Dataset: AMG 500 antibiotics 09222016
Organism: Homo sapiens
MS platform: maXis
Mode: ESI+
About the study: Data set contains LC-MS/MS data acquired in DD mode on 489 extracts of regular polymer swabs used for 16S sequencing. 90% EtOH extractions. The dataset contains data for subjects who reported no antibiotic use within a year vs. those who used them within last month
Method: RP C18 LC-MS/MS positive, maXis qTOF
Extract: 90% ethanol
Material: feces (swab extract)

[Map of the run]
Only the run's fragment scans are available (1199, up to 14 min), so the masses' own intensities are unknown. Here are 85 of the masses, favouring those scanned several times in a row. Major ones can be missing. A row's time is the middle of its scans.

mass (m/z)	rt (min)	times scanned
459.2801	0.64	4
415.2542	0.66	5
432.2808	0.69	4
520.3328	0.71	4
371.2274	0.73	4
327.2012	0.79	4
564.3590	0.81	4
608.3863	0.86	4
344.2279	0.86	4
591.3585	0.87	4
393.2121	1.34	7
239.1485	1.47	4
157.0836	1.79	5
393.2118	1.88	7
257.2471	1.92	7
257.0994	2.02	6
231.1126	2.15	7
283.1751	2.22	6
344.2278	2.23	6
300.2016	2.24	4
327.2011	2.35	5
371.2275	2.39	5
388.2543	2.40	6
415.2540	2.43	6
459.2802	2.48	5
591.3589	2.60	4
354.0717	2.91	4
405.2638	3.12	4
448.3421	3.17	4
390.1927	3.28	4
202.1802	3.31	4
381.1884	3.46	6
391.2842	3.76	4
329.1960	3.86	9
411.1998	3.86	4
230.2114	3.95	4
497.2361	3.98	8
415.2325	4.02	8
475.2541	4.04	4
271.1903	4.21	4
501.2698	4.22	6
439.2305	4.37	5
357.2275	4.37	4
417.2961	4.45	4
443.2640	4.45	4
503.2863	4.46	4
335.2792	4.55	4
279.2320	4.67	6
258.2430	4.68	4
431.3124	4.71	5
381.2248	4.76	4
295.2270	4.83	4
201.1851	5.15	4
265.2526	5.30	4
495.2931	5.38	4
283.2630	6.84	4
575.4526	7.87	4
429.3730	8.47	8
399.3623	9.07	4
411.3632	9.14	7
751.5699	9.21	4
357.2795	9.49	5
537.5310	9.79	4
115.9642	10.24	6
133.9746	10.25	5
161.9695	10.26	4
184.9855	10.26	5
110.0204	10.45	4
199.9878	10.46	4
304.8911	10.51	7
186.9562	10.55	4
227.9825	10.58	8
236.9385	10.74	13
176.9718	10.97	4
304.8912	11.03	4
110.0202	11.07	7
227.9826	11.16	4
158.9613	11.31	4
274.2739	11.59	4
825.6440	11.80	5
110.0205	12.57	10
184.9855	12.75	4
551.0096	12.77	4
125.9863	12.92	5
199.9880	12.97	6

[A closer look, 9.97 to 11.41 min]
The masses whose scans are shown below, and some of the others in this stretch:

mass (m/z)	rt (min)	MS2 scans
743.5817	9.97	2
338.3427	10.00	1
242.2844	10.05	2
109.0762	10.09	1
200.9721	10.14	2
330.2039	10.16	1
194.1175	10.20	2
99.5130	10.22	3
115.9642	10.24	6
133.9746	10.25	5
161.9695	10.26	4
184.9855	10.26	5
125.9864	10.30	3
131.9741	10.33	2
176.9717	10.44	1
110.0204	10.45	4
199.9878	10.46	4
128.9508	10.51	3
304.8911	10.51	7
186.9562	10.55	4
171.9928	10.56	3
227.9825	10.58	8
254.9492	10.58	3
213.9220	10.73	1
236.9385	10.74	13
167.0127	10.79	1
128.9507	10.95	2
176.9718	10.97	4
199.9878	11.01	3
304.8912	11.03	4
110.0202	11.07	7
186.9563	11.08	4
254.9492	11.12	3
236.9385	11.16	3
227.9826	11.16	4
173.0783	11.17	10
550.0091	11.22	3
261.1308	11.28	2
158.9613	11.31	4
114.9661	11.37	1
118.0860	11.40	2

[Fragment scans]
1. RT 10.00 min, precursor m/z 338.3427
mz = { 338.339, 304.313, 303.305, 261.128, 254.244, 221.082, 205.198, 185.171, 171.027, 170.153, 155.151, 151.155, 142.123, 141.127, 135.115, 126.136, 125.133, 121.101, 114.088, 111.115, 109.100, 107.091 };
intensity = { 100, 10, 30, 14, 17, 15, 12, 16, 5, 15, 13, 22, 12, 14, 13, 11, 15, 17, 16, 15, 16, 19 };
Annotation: Losses from the precursor: H2O + NH3 to 303.305. Fragments with one fitting formula: 141.127 C9H17O+, 121.101 C9H13+.

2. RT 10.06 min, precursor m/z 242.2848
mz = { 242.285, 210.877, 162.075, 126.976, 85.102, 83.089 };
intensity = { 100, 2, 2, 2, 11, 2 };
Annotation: Ion formula C16H36N+; adduct and structure open. (p = 0.92)

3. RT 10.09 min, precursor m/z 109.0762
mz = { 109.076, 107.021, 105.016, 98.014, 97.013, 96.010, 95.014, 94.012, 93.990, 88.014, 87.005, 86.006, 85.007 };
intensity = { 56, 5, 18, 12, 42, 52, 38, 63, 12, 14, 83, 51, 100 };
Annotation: Ion formula C6H9N2+; adduct and structure open. This scan alone may not settle the call. Some main peaks are unassigned, so the spectrum may be mixed.

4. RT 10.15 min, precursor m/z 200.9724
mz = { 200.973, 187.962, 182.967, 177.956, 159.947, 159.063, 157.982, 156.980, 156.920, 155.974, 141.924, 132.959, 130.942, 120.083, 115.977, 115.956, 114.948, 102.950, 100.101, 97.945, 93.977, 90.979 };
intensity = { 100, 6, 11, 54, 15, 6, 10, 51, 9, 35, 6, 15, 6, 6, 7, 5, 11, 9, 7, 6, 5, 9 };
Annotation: Reads as inorganic or metal-containing ion. (p = 0.80)

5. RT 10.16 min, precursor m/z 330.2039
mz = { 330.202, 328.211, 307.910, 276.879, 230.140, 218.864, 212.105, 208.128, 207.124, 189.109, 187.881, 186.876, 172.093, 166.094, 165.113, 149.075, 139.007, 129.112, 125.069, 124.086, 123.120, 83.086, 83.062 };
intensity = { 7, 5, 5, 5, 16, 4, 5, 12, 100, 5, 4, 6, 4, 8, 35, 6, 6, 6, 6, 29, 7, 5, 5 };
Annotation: Fragments with one fitting formula: 165.113 C8H13N4+, 83.086 C6H11+.

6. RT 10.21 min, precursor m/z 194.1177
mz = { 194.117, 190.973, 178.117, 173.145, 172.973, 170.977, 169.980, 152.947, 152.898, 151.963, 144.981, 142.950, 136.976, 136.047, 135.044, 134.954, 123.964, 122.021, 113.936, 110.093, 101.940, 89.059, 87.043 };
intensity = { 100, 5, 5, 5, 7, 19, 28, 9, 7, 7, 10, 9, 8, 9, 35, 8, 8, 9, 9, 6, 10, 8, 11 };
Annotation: Losses from the precursor: C3H9N to 135.044. Fragment formulas: 135.044 C8H7O2+, 87.043 C4H7O2+. Ion formula probably C11H16NO2+.

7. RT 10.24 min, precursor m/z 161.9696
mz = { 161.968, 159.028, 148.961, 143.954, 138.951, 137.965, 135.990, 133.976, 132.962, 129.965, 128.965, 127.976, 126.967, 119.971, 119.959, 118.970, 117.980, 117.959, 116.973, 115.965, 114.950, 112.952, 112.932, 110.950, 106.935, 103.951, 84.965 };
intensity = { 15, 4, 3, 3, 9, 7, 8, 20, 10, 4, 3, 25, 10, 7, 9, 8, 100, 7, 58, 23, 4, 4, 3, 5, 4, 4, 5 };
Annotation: Reads as inorganic or metal-containing ion. (p = 0.80)

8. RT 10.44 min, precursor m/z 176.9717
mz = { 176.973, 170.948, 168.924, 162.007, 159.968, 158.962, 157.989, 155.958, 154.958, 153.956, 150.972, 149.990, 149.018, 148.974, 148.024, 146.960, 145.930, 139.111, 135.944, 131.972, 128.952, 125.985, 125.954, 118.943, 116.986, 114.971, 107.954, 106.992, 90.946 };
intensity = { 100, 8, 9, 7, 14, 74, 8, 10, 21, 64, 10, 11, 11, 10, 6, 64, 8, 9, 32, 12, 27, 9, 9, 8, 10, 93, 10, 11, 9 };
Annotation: Reads as inorganic or metal-containing ion. (p = 0.80)

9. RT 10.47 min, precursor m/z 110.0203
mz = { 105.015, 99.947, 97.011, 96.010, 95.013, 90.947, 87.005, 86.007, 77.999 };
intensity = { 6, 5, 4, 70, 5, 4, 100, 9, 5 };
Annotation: Reads as inorganic or metal-containing ion. This scan alone may not settle the call. (p = 0.90)

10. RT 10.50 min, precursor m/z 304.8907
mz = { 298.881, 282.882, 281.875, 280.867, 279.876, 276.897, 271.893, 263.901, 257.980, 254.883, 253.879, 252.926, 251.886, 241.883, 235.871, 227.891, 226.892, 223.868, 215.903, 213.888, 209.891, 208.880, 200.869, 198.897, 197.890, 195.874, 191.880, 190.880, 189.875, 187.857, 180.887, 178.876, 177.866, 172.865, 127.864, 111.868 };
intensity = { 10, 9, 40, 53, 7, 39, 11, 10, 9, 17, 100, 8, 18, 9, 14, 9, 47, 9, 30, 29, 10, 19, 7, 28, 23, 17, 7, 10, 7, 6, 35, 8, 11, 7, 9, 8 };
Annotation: Reads as inorganic or metal-containing ion. (p = 0.80)

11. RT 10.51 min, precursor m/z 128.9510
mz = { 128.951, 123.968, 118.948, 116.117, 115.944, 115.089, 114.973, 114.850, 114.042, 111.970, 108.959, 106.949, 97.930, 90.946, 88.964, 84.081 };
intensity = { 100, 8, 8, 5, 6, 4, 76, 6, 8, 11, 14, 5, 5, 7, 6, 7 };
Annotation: Reads as inorganic or metal-containing ion. (p = 0.65)

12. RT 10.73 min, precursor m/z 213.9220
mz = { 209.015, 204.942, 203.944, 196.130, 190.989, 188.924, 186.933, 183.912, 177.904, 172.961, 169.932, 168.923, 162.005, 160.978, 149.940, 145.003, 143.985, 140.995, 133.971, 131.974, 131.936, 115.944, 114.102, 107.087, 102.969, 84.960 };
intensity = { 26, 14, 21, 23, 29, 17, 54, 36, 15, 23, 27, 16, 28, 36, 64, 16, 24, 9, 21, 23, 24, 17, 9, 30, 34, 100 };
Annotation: Reads as inorganic or metal-containing ion. (p = 0.65)

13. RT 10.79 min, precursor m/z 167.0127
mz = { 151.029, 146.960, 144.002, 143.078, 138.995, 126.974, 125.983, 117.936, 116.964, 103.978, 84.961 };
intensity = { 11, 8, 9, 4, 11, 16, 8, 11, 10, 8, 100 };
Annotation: Reads as inorganic or metal-containing ion. (p = 0.65)

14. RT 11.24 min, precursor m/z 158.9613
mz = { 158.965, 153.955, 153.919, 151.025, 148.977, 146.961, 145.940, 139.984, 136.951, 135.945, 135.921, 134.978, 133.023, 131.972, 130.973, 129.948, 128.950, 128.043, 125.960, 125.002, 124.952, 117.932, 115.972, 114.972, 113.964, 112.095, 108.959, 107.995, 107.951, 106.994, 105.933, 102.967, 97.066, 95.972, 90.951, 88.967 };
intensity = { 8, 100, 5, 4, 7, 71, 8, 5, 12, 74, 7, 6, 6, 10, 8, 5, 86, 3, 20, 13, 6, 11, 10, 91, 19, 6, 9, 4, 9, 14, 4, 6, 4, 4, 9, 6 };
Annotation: Reads as salt cluster ion. (p = 0.80)

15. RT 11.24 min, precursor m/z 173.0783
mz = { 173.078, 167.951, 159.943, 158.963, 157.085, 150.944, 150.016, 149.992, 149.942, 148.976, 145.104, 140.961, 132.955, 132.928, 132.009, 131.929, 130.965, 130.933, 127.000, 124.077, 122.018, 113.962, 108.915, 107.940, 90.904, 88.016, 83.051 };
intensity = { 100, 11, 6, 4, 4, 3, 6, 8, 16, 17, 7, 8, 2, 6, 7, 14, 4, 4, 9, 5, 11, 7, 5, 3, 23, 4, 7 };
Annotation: Ion formula probably C6H14NaO4+. This scan alone may not settle the call.

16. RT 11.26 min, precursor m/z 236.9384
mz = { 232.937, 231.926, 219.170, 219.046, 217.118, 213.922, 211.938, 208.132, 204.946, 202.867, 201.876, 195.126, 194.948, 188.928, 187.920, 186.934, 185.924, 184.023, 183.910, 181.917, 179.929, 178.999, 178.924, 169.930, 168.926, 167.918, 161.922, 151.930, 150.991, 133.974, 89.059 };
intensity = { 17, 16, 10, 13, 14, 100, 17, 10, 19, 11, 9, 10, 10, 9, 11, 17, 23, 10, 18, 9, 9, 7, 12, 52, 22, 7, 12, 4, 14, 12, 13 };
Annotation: Reads as inorganic or metal-containing ion. (p = 0.65)

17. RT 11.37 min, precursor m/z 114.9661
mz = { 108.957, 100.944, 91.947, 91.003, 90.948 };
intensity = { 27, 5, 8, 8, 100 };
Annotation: Reads as inorganic or metal-containing ion. (p = 0.80)

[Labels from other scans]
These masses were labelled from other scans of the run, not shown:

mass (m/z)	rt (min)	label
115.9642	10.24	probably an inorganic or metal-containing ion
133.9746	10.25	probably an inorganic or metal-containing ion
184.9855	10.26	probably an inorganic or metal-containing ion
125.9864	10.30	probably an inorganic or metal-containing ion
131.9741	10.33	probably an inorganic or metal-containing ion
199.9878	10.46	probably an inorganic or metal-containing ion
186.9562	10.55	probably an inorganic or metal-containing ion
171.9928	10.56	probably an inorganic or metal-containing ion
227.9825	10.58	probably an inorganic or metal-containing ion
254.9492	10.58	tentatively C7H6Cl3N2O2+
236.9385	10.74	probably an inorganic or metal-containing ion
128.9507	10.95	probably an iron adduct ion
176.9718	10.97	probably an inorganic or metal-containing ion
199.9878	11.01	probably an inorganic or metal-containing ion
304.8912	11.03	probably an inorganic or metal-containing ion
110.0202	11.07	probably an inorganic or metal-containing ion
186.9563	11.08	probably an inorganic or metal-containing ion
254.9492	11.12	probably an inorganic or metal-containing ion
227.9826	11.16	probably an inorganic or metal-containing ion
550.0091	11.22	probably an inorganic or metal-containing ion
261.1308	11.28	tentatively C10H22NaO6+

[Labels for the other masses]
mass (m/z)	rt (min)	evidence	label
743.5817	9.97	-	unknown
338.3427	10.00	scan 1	unknown
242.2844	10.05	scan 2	C16H36N+
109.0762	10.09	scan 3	probably C6H9N2+ (the spectrum may be mixed)
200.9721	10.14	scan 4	probably an inorganic or metal-containing ion
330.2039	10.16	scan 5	unknown
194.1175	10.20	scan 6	tentatively C11H16NO2+
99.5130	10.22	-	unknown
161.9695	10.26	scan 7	probably an inorganic or metal-containing ion
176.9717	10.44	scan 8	probably an inorganic or metal-containing ion
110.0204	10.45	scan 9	probably an inorganic or metal-containing ion
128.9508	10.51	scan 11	probably an inorganic or metal-containing ion
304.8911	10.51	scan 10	probably an inorganic or metal-containing ion
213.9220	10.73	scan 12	probably an inorganic or metal-containing ion
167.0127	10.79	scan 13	probably an inorganic or metal-containing ion
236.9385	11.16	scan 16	probably an inorganic or metal-containing ion
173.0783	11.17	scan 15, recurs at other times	tentatively C6H14NaO4+ (perhaps background, or a peak's tail)
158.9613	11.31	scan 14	probably a salt cluster ion
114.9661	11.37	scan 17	probably an inorganic or metal-containing ion
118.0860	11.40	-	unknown